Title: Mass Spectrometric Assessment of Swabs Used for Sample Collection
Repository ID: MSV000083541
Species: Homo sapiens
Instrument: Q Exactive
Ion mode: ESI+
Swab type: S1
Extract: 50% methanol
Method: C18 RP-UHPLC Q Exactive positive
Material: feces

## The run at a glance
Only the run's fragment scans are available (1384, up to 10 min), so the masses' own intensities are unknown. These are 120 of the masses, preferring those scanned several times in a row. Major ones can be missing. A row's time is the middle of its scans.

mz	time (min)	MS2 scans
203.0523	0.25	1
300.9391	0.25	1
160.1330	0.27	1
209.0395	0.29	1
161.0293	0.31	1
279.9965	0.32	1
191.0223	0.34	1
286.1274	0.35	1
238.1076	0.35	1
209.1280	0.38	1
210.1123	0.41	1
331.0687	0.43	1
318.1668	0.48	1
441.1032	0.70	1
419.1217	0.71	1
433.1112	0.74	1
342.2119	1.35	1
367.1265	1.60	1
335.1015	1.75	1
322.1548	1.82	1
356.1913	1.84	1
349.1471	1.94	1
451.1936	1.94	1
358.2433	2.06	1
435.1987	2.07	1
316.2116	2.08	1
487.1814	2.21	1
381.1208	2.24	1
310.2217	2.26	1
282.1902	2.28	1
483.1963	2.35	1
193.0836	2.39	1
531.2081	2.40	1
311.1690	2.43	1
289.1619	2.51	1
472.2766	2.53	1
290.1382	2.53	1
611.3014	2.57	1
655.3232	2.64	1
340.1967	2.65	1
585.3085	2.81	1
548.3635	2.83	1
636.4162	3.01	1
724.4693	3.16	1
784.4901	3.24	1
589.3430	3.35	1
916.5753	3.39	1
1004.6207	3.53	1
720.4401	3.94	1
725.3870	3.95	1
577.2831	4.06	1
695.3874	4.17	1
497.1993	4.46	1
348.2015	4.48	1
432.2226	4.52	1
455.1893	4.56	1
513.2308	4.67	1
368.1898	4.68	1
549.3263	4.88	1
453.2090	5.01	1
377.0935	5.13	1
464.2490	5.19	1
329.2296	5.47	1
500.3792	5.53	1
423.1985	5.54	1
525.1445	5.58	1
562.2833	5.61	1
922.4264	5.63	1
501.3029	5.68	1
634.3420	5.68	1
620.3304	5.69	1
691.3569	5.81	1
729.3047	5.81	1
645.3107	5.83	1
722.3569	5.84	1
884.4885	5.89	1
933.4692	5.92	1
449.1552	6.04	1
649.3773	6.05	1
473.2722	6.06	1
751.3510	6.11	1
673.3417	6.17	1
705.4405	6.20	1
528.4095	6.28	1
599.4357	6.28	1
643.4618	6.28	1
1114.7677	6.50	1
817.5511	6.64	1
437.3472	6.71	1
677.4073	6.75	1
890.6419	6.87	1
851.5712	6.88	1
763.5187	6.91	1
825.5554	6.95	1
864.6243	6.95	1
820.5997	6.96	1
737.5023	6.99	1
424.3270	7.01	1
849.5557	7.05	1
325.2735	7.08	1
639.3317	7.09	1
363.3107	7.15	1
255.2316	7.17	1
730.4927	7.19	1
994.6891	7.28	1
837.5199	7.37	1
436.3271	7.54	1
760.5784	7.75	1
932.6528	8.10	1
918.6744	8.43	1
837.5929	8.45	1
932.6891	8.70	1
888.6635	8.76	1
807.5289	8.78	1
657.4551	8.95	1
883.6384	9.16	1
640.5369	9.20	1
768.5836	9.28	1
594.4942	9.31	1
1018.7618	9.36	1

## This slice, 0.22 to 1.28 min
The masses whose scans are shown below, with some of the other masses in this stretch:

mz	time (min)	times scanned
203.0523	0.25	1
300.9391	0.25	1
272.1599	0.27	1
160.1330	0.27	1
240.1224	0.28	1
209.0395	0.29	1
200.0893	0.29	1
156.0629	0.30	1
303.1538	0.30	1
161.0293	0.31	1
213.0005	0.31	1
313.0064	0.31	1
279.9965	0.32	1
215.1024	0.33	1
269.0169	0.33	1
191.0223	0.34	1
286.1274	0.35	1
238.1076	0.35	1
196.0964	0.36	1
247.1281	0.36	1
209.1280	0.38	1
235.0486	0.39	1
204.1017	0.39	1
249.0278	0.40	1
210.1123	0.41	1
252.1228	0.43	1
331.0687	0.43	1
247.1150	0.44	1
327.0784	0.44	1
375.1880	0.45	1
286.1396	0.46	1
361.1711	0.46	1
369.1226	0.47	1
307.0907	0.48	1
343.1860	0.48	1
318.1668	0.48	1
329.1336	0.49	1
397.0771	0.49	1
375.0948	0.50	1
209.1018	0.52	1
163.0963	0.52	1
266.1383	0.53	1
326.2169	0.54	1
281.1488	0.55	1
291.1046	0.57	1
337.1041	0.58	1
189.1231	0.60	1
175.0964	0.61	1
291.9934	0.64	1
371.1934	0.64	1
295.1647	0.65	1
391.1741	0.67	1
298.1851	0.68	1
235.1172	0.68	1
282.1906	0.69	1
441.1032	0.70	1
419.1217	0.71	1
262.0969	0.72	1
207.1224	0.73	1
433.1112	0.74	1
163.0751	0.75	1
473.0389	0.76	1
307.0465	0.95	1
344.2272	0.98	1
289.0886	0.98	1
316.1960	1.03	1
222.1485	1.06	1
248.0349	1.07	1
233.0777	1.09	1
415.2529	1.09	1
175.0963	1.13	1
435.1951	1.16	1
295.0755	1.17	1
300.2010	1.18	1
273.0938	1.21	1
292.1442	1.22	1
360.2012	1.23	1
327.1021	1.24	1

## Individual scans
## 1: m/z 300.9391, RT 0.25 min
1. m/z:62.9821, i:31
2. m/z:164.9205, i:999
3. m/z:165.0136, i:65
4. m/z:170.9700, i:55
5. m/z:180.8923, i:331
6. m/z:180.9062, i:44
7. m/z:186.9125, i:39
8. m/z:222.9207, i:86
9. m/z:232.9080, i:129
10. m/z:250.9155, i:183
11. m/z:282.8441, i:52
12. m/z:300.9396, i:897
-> Reads as inorganic or metal-containing ion. (p = 0.80)

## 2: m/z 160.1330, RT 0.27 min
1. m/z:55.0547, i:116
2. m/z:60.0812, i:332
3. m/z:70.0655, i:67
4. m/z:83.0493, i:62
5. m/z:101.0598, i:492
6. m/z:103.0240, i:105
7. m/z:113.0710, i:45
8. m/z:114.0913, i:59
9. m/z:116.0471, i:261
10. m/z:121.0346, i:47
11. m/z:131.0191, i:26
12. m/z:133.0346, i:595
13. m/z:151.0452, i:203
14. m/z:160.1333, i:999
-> Neutral losses: C3H9N to 101.0598. Composition C8H18NO2+; not identified further. This scan alone may not settle the call.

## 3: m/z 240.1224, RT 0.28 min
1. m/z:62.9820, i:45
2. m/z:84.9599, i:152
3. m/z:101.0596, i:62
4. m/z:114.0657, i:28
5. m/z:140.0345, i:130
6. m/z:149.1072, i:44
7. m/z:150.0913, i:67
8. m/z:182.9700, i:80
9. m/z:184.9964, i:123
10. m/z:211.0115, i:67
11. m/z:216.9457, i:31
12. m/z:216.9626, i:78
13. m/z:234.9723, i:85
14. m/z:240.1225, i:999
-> Composition C12H18NO4+; not identified further. This scan alone may not settle the call.

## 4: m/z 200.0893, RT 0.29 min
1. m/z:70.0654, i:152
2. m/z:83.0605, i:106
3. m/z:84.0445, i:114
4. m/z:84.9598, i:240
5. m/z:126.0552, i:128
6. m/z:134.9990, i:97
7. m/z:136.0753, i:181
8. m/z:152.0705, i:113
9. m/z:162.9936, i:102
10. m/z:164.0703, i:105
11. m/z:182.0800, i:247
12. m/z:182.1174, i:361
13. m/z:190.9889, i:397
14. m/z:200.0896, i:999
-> Neutral losses: H2O to 182.0800. Composition C7H15NNaO4+; not identified further. This ion alone may not settle the call.

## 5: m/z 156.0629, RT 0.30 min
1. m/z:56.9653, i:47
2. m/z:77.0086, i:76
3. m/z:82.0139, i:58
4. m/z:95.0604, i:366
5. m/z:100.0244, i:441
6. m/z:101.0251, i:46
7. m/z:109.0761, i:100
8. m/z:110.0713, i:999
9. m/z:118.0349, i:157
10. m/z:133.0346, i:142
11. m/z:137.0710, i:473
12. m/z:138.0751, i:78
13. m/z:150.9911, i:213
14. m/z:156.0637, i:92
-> Small ions: 110.0713 C5H8N3+.

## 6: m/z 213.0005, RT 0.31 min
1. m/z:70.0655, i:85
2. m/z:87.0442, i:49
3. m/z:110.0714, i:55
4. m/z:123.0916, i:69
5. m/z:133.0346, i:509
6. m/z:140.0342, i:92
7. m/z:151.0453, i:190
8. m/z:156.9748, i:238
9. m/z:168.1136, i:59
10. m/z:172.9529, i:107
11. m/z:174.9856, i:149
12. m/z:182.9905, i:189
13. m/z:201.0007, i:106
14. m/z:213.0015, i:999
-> Neutral losses: CH2O to 182.9905, HPO3 to 133.0346.

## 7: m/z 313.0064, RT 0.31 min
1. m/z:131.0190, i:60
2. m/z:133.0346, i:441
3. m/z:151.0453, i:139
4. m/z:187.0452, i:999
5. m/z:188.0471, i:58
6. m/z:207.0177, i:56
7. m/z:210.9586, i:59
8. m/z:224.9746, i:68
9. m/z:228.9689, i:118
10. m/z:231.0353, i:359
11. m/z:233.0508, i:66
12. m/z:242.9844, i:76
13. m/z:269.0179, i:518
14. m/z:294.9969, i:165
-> Neutral losses: H2O to 294.9969, CO2 to 269.0179.

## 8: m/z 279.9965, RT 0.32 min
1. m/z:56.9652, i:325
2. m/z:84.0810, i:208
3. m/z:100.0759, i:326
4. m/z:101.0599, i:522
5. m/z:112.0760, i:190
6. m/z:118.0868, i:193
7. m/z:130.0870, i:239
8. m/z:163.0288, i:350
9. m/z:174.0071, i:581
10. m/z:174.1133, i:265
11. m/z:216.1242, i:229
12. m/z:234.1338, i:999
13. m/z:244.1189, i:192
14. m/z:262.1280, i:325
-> Unassigned.

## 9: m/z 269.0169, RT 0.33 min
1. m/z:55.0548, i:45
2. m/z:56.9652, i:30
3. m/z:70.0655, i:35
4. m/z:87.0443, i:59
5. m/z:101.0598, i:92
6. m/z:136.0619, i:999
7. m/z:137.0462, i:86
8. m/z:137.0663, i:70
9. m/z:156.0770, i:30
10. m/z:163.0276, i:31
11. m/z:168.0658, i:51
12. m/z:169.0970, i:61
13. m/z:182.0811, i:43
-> Small ions: 137.0462 C5H5N4O+, 136.0619 C5H6N5+, 87.0443 C4H7O2+.

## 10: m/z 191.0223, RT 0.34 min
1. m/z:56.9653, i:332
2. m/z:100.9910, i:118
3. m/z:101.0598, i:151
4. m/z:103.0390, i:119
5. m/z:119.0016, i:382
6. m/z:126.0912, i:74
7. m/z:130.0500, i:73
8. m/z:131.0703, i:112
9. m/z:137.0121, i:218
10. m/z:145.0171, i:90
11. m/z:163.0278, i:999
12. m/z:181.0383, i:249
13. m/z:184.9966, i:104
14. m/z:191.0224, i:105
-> Probably not a sample metabolite as such: calcium adduct ion, CaC5H11O5+. (p = 0.94)

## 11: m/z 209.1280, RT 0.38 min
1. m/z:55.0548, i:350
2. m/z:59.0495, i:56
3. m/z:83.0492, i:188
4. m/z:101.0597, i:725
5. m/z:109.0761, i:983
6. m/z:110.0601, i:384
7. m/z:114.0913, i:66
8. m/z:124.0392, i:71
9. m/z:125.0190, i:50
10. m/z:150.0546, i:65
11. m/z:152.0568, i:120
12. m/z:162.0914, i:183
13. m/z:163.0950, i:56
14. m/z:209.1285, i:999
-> Tentative composition C11H17N2O2+. (p = 0.84)

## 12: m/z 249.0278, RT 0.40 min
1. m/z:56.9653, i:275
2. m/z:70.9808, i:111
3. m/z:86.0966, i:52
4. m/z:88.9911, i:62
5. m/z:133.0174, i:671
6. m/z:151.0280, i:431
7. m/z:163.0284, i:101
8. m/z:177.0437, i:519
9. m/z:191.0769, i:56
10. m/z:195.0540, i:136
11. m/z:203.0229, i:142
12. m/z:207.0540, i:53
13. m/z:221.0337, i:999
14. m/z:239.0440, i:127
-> Probably not a sample metabolite as such: calcium adduct ion, CaC7H13O7+. (p = 0.90)

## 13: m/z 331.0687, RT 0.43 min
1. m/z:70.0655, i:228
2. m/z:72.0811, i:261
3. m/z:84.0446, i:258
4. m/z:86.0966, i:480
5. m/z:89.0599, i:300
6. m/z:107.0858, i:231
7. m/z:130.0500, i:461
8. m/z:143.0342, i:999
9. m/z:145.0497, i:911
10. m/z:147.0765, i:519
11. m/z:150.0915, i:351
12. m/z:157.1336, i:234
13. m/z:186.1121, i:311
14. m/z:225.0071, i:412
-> Small ions: 147.0765 C5H11N2O3+, 145.0497 C6H9O4+, 143.0342 C6H7O4+, 130.0500 C5H8NO3+, 86.0966 C5H12N+. Candidate ion formulas, none certain: C12H16N2O7P+ 0.58; C13H16ClN2O6+ 0.34. If right, neutral C12H15N2O7P, [M+H]+.

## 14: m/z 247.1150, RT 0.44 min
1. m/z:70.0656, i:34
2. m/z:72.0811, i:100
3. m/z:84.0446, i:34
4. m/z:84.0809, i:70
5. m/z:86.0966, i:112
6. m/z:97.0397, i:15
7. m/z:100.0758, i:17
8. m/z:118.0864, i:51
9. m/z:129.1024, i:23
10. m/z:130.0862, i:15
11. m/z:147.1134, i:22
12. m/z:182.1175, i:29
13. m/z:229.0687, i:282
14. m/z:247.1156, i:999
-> Small ions: 118.0864 C5H12NO2+, 86.0966 C5H12N+, 84.0809 C5H10N+, 84.0446 C4H6NO+, 72.0811 C4H10N+.

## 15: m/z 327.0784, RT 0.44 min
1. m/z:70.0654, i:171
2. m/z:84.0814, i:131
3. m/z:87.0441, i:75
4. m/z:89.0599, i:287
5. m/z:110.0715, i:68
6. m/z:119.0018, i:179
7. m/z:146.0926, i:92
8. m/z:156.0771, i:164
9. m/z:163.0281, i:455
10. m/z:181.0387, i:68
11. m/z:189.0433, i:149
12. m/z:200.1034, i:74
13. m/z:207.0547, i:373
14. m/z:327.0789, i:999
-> Small ions: 110.0715 C5H8N3+, 89.0599 C4H9O2+, 87.0441 C4H7O2+, 84.0814 C5H10N+, 70.0654 C4H8N+.

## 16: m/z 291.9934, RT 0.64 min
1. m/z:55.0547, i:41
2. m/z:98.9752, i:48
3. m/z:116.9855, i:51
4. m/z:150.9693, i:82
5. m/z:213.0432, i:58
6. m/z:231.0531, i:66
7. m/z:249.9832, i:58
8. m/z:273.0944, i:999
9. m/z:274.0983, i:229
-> Probably not a sample metabolite as such: iron adduct ion, FeC14H8N2O2+. (p = 0.64)

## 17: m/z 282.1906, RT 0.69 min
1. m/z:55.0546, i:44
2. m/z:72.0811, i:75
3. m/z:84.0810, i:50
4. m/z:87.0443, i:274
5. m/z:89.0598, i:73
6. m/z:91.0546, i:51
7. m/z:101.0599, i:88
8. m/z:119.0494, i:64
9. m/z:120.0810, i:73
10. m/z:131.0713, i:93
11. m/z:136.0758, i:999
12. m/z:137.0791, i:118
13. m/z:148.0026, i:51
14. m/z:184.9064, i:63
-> Tentative composition C12H28NO6+. This ion alone may not settle the call. (p = 0.68)

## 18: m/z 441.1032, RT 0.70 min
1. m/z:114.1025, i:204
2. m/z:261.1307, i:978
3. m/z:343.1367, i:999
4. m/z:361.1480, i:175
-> Neutral losses: SO3 to 361.1480. C14H26NaO12S+; most likely C14H26O12S as [M+Na]+. No structure assigned. This ion alone may not settle the call. (p = 0.70)

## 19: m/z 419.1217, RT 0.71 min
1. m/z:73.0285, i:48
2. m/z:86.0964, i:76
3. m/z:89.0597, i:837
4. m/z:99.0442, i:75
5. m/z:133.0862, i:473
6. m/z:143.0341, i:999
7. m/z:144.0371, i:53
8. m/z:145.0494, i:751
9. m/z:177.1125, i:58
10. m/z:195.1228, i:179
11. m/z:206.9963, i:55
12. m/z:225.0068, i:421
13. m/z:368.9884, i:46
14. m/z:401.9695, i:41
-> Comes out with scan 18, and together they fit one molecule, C14H26O12S, as [M+Na]+ there and [M+H]+ here. So this ion is probably C14H27O12S+.

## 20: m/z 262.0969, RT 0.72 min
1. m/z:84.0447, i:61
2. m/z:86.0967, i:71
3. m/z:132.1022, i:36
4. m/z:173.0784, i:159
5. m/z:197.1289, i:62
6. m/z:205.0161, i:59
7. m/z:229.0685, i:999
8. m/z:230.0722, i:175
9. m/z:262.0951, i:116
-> Small ions: 86.0967 C5H12N+, 84.0447 C4H6NO+.

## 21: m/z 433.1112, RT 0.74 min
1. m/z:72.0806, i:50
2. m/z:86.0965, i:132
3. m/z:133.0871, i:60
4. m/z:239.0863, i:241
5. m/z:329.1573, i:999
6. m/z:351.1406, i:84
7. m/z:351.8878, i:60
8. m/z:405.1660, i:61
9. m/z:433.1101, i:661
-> Small ions: 86.0965 C5H12N+, 72.0806 C4H10N+.

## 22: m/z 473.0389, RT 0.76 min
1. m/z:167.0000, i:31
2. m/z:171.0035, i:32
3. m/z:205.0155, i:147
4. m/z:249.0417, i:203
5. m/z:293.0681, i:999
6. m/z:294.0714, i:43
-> No annotation.

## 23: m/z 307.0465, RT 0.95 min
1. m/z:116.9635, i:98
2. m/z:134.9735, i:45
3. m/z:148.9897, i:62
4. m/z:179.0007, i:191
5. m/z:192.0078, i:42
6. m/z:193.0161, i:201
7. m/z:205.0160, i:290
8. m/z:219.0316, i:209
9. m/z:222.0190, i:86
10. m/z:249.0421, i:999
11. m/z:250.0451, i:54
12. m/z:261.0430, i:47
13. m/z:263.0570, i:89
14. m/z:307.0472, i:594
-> Candidate ion formulas, none certain: C13H12N2O5P+ 0.09.

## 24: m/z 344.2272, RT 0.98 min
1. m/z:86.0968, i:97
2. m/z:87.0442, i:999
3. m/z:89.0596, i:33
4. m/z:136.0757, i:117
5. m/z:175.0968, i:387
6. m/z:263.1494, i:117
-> Tentatively heptaethylene glycol, OCCOCCOCCOCCOCCOCCOCCO or a related isomer (C14H30O8, [M+NH4]+). (p = 0.66).
Possible structures for C14H30O8 [M+NH4]+ (probability): heptaethylene glycol, OCCOCCOCCOCCOCCOCCOCCO 46%; not listed 54%

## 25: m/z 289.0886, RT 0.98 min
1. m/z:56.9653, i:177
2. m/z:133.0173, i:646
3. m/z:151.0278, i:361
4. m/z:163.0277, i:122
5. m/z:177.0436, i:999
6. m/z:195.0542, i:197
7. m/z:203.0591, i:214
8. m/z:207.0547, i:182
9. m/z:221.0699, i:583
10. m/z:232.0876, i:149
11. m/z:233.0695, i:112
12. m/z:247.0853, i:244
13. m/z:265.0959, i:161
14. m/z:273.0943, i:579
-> Probably not a sample metabolite as such: calcium adduct ion, CaC10H21N2O3S+. (p = 0.66)

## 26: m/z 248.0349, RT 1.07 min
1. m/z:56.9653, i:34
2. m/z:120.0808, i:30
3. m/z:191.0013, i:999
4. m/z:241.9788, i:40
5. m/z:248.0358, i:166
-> Candidate ion formulas, none certain: C9H12Cl2N3O+ 0.09.

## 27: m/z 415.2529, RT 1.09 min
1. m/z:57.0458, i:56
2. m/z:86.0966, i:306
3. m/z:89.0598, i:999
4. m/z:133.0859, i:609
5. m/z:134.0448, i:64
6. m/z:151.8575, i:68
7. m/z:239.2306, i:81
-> Small ions: 89.0598 C4H9O2+, 86.0966 C5H12N+.

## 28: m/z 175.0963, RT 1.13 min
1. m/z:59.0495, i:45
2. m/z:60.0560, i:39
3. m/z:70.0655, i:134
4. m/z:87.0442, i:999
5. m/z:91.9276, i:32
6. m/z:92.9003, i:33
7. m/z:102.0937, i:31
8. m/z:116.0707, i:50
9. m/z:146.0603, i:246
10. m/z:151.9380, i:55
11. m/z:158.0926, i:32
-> Small ions: 116.0707 C5H10NO2+, 87.0442 C4H7O2+, 70.0655 C4H8N+.

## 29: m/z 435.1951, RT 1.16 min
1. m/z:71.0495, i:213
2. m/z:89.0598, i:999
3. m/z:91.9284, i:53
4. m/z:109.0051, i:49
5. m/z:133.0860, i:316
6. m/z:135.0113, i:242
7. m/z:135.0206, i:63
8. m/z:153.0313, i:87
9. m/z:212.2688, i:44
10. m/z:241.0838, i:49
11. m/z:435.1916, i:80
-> Small ions: 89.0598 C4H9O2+, 71.0495 C4H7O+.

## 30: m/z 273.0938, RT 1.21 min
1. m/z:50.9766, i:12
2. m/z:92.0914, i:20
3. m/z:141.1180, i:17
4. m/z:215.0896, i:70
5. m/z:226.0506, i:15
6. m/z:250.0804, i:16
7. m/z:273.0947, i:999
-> Tentative composition C10H18NaO7+. This scan alone may not settle the call.

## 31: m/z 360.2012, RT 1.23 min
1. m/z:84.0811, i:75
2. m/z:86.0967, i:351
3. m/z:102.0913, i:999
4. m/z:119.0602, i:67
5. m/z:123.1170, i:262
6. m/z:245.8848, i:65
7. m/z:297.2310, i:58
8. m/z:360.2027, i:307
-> C17H30NO7+; most likely C17H29NO7 as [M+H]+. No structure assigned. (p = 0.87).
Possible structures for C17H29NO7 [M+H]+ (probability): CC1(C)CC(OC(=O)CC(CC(=O)O)C(=O)O)CC(C)(C)N1CCO (in silico) 13%; not listed 87%

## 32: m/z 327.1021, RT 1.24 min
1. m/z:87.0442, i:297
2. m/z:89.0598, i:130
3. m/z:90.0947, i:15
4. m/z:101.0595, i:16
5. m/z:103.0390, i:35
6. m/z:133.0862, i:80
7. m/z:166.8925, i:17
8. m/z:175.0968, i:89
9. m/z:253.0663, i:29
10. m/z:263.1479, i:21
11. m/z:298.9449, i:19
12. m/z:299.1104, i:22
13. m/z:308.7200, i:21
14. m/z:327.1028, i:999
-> Small ions: 103.0390 C4H7O3+, 101.0595 C5H9O2+, 89.0598 C4H9O2+, 87.0442 C4H7O2+. Candidate ion formulas, none certain: C19H16FO4+ 0.85. If right, neutral C19H15FO4, [M+H]+.

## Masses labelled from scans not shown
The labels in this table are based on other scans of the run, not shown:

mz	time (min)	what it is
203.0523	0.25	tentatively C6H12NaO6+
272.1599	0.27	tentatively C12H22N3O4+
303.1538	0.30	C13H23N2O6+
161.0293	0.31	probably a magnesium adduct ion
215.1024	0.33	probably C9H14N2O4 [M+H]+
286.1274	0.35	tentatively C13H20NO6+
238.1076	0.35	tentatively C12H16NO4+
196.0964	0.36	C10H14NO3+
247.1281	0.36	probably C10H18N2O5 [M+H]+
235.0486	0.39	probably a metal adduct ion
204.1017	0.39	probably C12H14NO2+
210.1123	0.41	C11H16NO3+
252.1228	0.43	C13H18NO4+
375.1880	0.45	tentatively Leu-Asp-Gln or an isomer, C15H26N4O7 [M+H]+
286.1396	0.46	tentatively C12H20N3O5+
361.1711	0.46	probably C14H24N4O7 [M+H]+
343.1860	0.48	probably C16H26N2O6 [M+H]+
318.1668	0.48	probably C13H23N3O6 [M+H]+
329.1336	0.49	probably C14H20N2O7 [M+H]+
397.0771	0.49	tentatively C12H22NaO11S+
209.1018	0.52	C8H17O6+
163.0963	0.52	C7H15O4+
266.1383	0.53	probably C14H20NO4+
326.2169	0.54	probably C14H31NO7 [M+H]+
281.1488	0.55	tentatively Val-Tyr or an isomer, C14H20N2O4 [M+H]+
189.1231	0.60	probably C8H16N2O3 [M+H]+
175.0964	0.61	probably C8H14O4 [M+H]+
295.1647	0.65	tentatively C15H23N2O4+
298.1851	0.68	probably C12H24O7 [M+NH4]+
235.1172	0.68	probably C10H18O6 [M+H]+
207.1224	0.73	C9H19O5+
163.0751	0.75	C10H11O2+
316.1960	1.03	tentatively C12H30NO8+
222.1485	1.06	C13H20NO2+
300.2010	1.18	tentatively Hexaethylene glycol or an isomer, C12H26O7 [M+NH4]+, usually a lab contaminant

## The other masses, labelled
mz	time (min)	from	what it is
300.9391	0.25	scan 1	probably an inorganic or metal-containing ion
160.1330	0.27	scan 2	probably C8H18NO2+
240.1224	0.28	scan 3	probably C12H18NO4+
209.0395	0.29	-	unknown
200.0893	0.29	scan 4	probably C7H15NNaO4+
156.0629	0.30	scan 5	unknown
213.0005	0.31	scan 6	unknown
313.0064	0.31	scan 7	unknown
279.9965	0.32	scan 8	unknown
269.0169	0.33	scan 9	unknown
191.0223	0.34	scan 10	probably a calcium adduct ion
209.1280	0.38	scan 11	tentatively C11H17N2O2+
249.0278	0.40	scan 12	probably a calcium adduct ion
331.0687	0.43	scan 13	unknown
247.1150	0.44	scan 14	unknown
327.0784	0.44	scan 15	unknown
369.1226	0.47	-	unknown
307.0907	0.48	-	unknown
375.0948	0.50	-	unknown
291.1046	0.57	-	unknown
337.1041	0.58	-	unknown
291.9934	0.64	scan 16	probably an iron adduct ion
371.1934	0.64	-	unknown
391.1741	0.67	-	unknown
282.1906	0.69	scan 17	tentatively C12H28NO6+
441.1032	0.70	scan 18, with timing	probably [M+Na]+ of the molecule that gives 419.1217 (C14H26O12S)
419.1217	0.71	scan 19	probably C14H26O12S [M+H]+
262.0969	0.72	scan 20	unknown
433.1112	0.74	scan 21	unknown
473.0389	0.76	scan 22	unknown
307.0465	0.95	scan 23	unknown
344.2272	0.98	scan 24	tentatively heptaethylene glycol or an isomer, C14H30O8 [M+NH4]+, usually a lab contaminant
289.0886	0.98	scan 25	probably a calcium adduct ion
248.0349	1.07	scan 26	unknown
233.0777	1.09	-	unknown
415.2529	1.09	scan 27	unknown
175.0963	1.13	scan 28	unknown
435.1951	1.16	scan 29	unknown
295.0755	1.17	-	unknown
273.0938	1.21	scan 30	tentatively C10H18NaO7+
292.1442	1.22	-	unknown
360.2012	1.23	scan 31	probably C17H29NO7 [M+H]+
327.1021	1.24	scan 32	unknown

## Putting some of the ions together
- At 0.71 min, 2 masses probably come from one molecule, C14H26O12S: 419.1217 [M+H]+ and 441.1032 [M+Na]+.